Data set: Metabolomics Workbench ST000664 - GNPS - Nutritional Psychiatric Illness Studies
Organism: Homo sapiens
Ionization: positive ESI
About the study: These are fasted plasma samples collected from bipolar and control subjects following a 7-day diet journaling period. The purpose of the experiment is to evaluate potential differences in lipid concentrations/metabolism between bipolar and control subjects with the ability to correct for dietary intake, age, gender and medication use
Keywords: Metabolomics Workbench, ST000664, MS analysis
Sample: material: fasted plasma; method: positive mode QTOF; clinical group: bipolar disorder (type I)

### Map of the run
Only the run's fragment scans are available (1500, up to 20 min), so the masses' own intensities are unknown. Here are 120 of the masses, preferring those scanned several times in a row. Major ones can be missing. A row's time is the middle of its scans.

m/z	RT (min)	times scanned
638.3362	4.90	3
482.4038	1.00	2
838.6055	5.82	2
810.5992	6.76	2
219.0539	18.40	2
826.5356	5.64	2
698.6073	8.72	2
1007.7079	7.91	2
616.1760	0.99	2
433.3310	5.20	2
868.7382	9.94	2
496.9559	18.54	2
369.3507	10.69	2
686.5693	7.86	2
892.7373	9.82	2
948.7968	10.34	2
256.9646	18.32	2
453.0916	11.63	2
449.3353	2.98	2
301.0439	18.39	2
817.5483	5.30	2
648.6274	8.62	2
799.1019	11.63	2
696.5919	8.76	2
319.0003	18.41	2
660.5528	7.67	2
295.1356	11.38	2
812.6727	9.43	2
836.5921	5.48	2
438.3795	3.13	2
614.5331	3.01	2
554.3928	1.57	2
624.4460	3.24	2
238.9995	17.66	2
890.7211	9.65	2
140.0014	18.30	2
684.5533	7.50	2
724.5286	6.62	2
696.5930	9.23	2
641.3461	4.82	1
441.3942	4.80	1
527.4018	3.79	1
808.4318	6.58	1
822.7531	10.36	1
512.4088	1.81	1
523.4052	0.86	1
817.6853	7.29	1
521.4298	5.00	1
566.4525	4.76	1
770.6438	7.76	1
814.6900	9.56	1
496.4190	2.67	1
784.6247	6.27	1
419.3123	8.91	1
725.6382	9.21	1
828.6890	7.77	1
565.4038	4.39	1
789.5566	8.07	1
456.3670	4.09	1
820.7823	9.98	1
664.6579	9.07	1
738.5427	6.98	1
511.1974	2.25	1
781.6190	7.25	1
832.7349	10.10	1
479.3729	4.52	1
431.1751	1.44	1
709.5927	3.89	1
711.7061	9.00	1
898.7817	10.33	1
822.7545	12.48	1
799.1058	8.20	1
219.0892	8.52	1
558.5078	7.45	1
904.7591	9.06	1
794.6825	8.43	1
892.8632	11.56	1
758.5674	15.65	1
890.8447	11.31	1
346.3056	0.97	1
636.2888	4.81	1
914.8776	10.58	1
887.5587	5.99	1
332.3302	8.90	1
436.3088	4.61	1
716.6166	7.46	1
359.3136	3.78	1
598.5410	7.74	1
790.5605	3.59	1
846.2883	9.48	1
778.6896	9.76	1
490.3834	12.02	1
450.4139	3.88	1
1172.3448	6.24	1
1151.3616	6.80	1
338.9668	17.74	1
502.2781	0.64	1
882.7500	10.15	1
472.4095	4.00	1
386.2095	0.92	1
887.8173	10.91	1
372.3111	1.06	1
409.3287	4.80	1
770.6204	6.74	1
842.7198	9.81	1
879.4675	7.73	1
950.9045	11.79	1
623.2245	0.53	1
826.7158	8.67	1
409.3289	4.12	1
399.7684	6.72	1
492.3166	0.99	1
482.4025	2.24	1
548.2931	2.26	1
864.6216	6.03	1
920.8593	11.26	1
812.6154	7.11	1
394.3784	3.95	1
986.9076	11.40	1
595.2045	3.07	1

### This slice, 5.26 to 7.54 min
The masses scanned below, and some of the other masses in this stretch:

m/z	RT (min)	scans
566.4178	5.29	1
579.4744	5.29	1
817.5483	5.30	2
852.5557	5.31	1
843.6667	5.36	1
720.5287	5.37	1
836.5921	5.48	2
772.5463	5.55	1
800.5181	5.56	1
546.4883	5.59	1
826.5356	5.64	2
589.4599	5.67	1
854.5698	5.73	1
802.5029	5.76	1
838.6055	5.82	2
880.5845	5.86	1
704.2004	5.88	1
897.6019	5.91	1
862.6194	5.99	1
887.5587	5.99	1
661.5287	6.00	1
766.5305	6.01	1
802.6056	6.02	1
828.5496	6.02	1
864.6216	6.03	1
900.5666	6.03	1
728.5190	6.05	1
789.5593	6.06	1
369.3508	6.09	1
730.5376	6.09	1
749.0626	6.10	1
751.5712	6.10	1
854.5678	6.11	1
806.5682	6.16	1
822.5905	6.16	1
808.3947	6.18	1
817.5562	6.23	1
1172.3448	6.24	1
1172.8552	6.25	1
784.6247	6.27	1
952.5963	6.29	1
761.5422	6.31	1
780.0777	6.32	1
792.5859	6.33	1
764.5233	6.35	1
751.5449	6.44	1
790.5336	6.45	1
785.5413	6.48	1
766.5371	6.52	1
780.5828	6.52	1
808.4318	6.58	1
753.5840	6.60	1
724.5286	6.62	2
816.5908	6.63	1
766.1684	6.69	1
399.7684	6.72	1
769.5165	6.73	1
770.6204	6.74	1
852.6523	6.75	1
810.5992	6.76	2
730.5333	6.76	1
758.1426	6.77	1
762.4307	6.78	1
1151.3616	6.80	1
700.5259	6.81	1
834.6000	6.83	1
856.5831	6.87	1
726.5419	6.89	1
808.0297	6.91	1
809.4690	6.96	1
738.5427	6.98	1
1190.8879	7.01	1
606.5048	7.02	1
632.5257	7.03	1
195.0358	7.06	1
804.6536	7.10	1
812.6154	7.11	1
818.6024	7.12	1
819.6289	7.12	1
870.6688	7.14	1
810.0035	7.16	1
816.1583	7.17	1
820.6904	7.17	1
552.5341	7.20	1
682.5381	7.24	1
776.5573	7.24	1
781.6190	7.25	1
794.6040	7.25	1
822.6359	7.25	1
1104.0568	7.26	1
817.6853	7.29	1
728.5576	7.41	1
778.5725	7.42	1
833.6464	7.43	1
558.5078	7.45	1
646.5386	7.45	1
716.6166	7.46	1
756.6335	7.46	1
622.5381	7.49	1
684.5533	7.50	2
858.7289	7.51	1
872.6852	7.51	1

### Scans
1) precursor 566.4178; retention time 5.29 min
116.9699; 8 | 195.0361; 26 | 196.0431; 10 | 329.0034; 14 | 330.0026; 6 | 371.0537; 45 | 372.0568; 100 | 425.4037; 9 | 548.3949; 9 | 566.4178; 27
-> Ion formula C29H61NO7P+; adduct and structure open. Much of the strong signal is not assigned to this ion.

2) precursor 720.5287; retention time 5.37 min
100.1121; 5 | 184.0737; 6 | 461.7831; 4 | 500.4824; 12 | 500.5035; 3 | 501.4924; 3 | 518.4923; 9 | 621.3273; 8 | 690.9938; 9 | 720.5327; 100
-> Low-mass fragments fit 100.1121 C6H14N+. No formula scored well. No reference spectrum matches.

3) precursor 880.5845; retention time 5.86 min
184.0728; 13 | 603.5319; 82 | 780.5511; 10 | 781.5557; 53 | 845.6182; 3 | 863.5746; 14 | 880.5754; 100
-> Precursor ion composition C45H87NO13P+; no structure assigned.
Fragment ions:
  184.0728 = C5H15NO4P+
  603.5319 = C39H71O4+

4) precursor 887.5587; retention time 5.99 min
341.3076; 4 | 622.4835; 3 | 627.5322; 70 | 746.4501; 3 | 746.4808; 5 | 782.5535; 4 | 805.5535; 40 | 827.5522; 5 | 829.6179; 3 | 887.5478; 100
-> A weak lead: PI 38:4, C47H83O13P, [M+H]+. Confidence 0.66.
Fragment ions:
  341.3076 = C21H41O3+
  627.5322 = C41H71O4+

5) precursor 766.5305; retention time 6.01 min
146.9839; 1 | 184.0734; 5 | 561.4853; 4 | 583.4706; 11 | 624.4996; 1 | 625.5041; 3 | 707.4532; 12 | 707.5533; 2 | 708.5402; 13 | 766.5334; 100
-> Ion formula C41H78NNaO8P+; adduct and structure open.

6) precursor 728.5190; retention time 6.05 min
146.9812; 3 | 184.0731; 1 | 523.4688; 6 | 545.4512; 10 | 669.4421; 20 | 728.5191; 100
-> Tentative composition C38H76NNaO8P+.

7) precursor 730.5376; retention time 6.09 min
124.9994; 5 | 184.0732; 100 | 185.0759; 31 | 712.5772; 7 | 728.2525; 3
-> Fragments are those of a phosphatidylcholine. Mass fits PC 32:2, C40H76NO8P, as [M+H]+.
Fragment ions:
  124.9994 = C2H6O4P+
  184.0732 = C5H15NO4P+

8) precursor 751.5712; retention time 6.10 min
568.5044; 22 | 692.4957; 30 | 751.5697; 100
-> Ion C41H81N2NaO6P+, likely [M+Na]+ of C41H81N2O6P; structure open. Confidence 0.82.
Fragment ions:
  692.4957 = C38H72NNaO6P+ loss of C3H9N
  751.5697 = precursor

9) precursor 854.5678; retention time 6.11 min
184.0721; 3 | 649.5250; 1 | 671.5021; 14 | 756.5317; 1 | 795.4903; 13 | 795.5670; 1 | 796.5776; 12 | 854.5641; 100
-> Ion C48H82NNaO8P+, likely [M+Na]+ of C48H82NO8P; structure open. Confidence 0.88. Likely class: Glycerophospholipids.
Fragment ions:
  795.4903 = C45H73NaO8P+ loss of C3H9N
  795.5670 = C47H81NaO6P+ loss of CHNO2
  854.5641 = precursor

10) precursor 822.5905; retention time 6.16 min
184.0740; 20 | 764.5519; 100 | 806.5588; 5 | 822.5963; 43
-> Tentative composition C47H83NO8P+. What was isolated is the M+2 isotope of that ion.

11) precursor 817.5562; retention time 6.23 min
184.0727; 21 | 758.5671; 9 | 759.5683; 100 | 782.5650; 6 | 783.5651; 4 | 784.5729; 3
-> Tentative composition C45H80NNaO8P+. What was isolated is the M+1 isotope of that ion.

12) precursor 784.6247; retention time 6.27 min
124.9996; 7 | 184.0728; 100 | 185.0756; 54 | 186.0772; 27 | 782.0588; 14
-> Ion C45H87NO7P+, likely [M+H]+ of C45H86NO7P; structure open. Confidence 0.97.
Fragment ions:
  124.9996 = C2H6O4P+
  184.0728 = C5H15NO4P+

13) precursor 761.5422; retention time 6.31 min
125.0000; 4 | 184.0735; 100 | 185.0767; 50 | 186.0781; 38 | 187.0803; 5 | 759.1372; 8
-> Tentative composition C40H78N2O9P+. Confidence 0.79.
Fragment ions:
  184.0735 = C5H15NO4P+
  186.0781 = C11H10N2O+•

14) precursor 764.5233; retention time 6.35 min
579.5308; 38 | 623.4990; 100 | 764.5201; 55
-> Tentative composition C43H75NO8P+. Confidence 0.86. Likely class: Glycerophospholipids. A better scan would help confirm this.

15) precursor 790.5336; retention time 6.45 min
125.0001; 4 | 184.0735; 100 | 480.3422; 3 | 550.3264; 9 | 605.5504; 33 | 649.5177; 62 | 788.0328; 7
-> Tentative composition C45H77NO8P+. Confidence 0.89. Likely class: Glycerophospholipids.
Fragment ions:
  184.0735 = C5H15NO4P+
  550.3264 = C30H49NO6P+
  605.5504 = C39H73O4+ loss of C6H4NO4P

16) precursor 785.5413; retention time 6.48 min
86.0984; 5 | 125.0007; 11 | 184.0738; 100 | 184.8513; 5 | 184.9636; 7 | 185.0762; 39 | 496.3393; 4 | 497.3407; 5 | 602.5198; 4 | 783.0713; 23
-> Tentative composition C42H78N2O9P+. Confidence 0.77.
Fragment ions:
  125.0007 = C2H6O4P+
  184.0738 = C5H15NO4P+
  497.3407 = C28H50O5P+

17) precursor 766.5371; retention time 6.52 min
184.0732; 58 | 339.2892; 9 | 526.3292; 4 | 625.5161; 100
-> Ion formula C43H77NO8P+; adduct and structure open.

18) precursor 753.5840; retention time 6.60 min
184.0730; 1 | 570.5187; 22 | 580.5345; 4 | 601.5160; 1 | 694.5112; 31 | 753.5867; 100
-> Ion C41H83N2NaO6P+, likely [M+Na]+ of C41H83N2O6P; structure open. Confidence 0.86. Likely class: Sphingolipids.
Fragment ions:
  694.5112 = C38H74NNaO6P+ loss of C3H9N
  753.5867 = precursor

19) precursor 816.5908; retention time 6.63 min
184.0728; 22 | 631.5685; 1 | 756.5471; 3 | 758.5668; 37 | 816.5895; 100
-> Level 3: PC O-40:8 | C48H82NO7P | [M+H]+.
Fragment ions:
  184.0728 = C5H15NO4P+
  758.5668 = C46H79O6P+•
  816.5895 = precursor

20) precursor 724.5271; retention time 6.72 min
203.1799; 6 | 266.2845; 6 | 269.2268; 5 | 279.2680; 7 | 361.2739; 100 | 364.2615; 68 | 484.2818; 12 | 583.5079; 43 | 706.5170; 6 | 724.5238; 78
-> A weak lead: PE O-36:5, C41H74NO7P, [M+H]+. Confidence 0.59.
Fragment ions:
  203.1799 = C15H23+
  266.2845 = C18H36N+
  269.2268 = C20H29+
  279.2680 = C19H35O+
  361.2739 = C23H37O3+
  364.2615 = C18H39NO4P+
  484.2818 = C25H43NO6P+
  583.5079 = C39H67O3+ loss of C2H8NO4P
  706.5170 = C41H73NO6P+ loss of H2O
  724.5238 = precursor

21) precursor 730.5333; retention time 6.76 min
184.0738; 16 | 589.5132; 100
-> Ion formula C40H77NO8P+; adduct and structure open. Confidence 1.00. Likely class: Glycerophospholipids.
Fragment ions:
  184.0738 = C5H15NO4P+

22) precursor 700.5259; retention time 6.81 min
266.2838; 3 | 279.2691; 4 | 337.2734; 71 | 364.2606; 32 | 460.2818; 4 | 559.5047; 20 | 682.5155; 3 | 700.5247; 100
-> A weak lead: PE O-34:3, C39H74NO7P, [M+H]+. Confidence 0.58.
Fragment ions:
  279.2691 = C19H35O+
  337.2734 = C21H37O3+
  364.2606 = C18H39NO4P+
  460.2818 = C23H43NO6P+
  700.5247 = precursor

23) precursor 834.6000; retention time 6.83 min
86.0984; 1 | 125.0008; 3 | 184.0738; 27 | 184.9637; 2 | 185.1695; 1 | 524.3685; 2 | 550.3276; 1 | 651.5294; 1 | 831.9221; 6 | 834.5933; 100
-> PC 40:6, C48H84NO8P, [M+H]+; phosphatidylcholine by its class-specific fragments.
Fragment ions:
  125.0008 = C2H6O4P+
  184.0738 = C5H15NO4P+
  524.3685 = C26H55NO7P+
  834.5933 = precursor

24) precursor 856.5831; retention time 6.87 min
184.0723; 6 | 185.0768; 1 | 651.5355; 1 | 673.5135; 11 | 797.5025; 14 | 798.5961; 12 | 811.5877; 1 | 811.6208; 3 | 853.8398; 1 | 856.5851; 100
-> Comes out with scan 23, and together they fit one molecule, C48H84NO8P, as [M+H]+ there and [M+Na]+ here. So this ion is probably C48H84NNaO8P+.

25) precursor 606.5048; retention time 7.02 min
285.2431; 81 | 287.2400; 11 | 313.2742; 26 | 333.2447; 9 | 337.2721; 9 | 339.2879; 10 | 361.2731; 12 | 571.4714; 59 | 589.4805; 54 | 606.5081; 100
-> Level 3: DG 34:4 | C37H64O5 | [M+NH4]+.
Fragment ions:
  285.2431 = C17H33O3+
  313.2742 = C19H37O3+
  333.2447 = C21H33O3+
  337.2721 = C21H37O3+
  339.2879 = C21H39O3+
  361.2731 = C23H37O3+
  571.4714 = C37H63O4+ loss of H2O + NH3
  589.4805 = C37H65O5+ loss of NH3
  606.5081 = precursor

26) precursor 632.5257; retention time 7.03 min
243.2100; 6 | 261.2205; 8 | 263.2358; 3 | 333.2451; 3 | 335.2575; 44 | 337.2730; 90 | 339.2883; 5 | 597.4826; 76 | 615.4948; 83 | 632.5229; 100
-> Ion C39H70NO5+, likely [M+NH4]+ of C39H66O5; structure open.

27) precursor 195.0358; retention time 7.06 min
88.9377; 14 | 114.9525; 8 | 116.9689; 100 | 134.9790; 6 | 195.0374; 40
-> Reads as inorganic or metal-containing ion. Confidence 0.80.

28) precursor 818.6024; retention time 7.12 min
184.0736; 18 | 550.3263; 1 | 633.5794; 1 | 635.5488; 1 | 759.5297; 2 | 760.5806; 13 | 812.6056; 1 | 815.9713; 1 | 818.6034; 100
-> Probably PC O-40:7, C48H84NO7P, as [M+H]+. Confidence 0.83.
Fragment ions:
  184.0736 = C5H15NO4P+
  633.5794 = C41H77O4+ loss of C7H8NO3P
  759.5297 = C45H76O7P+ loss of C3H9N
  760.5806 = C46H81O6P+•
  818.6034 = precursor

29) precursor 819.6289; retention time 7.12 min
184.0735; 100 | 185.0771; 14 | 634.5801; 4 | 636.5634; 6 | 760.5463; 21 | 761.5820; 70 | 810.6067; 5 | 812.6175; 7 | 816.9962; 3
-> Tentative composition C46H89N2NaO6P+. Another ion of the same compound would help confirm this. Confidence 0.55.
Fragment ions:
  761.5820 = C44H83NaO6P+ loss of C2H6N2

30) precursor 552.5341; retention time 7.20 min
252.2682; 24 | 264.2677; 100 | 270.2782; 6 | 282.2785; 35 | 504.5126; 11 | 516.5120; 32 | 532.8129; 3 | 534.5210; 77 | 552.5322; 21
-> Fragments are those of a ceramide. Mass fits Cer 18:1;O2/17:0, C35H69NO3, as [M+H]+.
Fragment ions:
  252.2682 = C17H34N+
  264.2677 = C18H34N+
  270.2782 = C17H36NO+
  282.2785 = C18H36NO+
  504.5126 = C34H66NO+ loss of CH4O2
  516.5120 = C35H66NO+ loss of 2 H2O
  552.5322 = precursor

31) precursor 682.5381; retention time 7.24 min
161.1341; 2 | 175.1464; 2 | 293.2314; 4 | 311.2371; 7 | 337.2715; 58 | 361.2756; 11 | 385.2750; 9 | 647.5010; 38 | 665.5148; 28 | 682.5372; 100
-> Ion formula C43H72NO5+; adduct and structure open. Confidence 1.00. Likely class: Glycerolipids.
Fragment ions:
  293.2314 = C15H33O5+
  311.2371 = C22H31O+
  361.2756 = C23H37O3+
  385.2750 = C25H37O3+
  647.5010 = C43H67O4+ loss of H2O + NH3
  665.5148 = C43H69O5+ loss of NH3
  682.5372 = precursor

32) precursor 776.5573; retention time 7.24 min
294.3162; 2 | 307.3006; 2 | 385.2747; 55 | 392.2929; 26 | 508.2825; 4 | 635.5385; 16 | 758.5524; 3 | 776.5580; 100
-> A weak lead: PE O-40:7, C45H78NO7P, [M+H]+. Confidence 0.51.
Fragment ions:
  385.2747 = C25H37O3+
  508.2825 = C27H43NO6P+
  758.5524 = C45H77NO6P+ loss of H2O
  776.5580 = precursor

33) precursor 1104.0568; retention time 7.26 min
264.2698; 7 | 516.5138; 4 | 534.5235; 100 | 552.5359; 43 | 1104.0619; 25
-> Appears at about the same time as scan 30, and the two masses fit one molecule, C35H69NO3, as [M+H]+ there and [2M+H]+ here. That would make the ion C70H139N2O6+.

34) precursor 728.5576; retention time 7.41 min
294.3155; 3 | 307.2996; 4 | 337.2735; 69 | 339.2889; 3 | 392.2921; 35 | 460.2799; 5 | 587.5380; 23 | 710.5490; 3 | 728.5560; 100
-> A weak lead: PE O-36:3, C41H78NO7P, [M+H]+. Confidence 0.52.
Fragment ions:
  294.3155 = C20H40N+
  307.2996 = C21H39O+
  337.2735 = C21H37O3+
  339.2889 = C21H39O3+
  392.2921 = C20H43NO4P+
  460.2799 = C23H43NO6P+
  587.5380 = C39H71O3+ loss of C2H8NO4P
  728.5560 = precursor

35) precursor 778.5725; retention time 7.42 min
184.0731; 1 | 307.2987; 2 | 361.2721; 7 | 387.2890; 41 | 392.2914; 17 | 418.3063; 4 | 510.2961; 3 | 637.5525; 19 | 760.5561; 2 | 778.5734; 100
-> A weak lead: PE O-40:6, C45H80NO7P, [M+H]+. Confidence 0.55.
Fragment ions:
  361.2721 = C23H37O3+
  387.2890 = C25H39O3+
  392.2914 = C20H43NO4P+
  418.3063 = C22H45NO4P+
  510.2961 = C27H45NO6P+
  778.5734 = precursor

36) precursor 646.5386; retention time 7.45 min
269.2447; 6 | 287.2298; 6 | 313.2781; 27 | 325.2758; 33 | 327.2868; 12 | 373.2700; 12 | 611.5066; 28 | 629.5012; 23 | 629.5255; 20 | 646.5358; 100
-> Level 4: C40H72NO5+.
Fragment ions:
  313.2781 = C22H35N+•
  325.2758 = C20H37O3+
  611.5066 = C40H67O4+ loss of H2O + NH3
  646.5358 = precursor

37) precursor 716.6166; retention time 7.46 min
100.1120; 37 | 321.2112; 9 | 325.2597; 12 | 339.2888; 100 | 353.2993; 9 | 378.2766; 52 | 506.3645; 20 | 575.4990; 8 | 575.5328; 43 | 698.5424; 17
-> Low-mass fragments fit 100.1120 C6H14N+. No formula scored well. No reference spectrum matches.

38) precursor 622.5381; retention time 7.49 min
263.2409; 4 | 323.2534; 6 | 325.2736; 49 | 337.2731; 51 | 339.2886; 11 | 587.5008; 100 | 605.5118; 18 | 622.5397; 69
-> The fragments point to diacylglycerol: DG 17:1_18:2, C38H68O5, [M+NH4]+.
Fragment ions:
  325.2736 = C20H37O3+
  337.2731 = C21H37O3+
  339.2886 = C21H39O3+
  587.5008 = C38H67O4+ loss of H2O + NH3
  605.5118 = C38H69O5+ loss of NH3
  622.5397 = precursor

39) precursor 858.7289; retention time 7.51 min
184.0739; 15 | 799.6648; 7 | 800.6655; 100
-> Tentative composition C50H101NO7P+. Confidence 0.70.
Fragment ions:
  184.0739 = C5H15NO4P+

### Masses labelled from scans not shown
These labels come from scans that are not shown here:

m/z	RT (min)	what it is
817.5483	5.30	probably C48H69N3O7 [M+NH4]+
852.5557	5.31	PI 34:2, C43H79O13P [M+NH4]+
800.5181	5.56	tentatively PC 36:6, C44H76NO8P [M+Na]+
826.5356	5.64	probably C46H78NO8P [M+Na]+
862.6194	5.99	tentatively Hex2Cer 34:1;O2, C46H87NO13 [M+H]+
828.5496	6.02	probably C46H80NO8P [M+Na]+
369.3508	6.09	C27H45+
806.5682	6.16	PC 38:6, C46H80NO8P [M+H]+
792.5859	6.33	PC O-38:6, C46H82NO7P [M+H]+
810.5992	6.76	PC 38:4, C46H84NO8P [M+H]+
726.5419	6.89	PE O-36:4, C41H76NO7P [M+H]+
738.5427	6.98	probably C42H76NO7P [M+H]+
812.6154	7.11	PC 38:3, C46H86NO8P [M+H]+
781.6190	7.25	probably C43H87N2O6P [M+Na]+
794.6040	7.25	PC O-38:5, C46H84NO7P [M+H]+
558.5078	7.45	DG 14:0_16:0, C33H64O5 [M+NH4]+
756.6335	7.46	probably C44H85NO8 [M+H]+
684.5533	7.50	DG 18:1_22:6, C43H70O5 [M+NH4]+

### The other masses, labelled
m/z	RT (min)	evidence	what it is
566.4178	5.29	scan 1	probably C29H61NO7P+ (the spectrum may be mixed)
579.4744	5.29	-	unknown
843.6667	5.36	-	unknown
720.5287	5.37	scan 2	unknown
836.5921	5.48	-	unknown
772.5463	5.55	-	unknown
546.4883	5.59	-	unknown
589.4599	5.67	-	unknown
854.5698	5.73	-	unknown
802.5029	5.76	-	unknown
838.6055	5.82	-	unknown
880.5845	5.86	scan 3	C45H87NO13P+
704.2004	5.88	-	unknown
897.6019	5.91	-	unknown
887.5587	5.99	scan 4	tentatively PI 38:4, C47H83O13P [M+H]+
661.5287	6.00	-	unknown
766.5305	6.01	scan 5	probably C41H78NNaO8P+
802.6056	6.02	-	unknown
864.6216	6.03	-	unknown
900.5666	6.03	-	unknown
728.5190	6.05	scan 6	tentatively C38H76NNaO8P+
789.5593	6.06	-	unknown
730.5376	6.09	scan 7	PC 32:2, C40H76NO8P [M+H]+
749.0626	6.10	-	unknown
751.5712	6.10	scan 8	probably C41H81N2O6P [M+Na]+
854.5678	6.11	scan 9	probably C48H82NO8P [M+Na]+
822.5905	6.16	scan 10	perhaps an isotope peak of C47H83NO8P+
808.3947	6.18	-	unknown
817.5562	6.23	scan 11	perhaps an isotope peak of C45H80NNaO8P+
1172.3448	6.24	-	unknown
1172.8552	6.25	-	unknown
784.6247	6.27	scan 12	probably C45H86NO7P [M+H]+
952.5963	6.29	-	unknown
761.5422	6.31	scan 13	tentatively C40H78N2O9P+
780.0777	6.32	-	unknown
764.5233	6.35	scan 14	tentatively C43H75NO8P+
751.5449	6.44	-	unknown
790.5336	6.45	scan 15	tentatively C45H77NO8P+
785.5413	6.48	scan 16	tentatively C42H78N2O9P+
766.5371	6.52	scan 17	probably C43H77NO8P+
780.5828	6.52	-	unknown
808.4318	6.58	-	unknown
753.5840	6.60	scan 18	probably C41H83N2O6P [M+Na]+
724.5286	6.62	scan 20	tentatively PE O-36:5, C41H74NO7P [M+H]+
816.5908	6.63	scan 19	PC O-40:8, C48H82NO7P [M+H]+
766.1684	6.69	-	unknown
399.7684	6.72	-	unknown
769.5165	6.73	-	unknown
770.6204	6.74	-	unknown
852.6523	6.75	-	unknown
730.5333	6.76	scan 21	C40H77NO8P+
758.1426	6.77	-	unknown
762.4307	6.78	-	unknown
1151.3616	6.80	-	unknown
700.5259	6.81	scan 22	tentatively PE O-34:3, C39H74NO7P [M+H]+
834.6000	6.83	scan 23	PC 40:6, C48H84NO8P [M+H]+
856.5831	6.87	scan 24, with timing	probably [M+Na]+ of the molecule that gives 834.6000 (PC 40:6)
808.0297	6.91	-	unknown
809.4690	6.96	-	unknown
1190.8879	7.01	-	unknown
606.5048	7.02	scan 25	DG 34:4, C37H64O5 [M+NH4]+
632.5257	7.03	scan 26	probably C39H66O5 [M+NH4]+
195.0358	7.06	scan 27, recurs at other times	probably an inorganic or metal-containing ion (perhaps background, or a peak's tail)
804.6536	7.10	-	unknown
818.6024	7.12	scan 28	likely PC O-40:7, C48H84NO7P [M+H]+
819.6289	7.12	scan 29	tentatively C46H89N2NaO6P+
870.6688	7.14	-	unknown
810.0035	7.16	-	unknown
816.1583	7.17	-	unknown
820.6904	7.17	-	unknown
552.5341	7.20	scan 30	Cer 18:1;O2/17:0, C35H69NO3 [M+H]+
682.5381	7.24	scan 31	C43H72NO5+
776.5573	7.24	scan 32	tentatively PE O-40:7, C45H78NO7P [M+H]+
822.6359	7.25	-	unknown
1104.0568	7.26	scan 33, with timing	probably [2M+H]+ of the molecule that gives 552.5341 (Cer 18:1;O2/17:0)
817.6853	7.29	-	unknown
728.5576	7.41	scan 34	tentatively PE O-36:3, C41H78NO7P [M+H]+
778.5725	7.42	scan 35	tentatively PE O-40:6, C45H80NO7P [M+H]+
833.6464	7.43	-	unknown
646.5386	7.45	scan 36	C40H72NO5+
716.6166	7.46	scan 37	unknown
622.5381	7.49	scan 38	DG 17:1_18:2, C38H68O5 [M+NH4]+
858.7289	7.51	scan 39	tentatively C50H101NO7P+
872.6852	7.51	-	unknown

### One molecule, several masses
- At 6.83 min, 2 masses probably come from one molecule, PC 40:6 (C48H84NO8P): 834.6000 [M+H]+ and 856.5831 [M+Na]+.
- At 7.20 min, 2 masses probably come from one molecule, Cer 18:1;O2/17:0 (C35H69NO3): 552.5341 [M+H]+ and 1104.0568 [2M+H]+.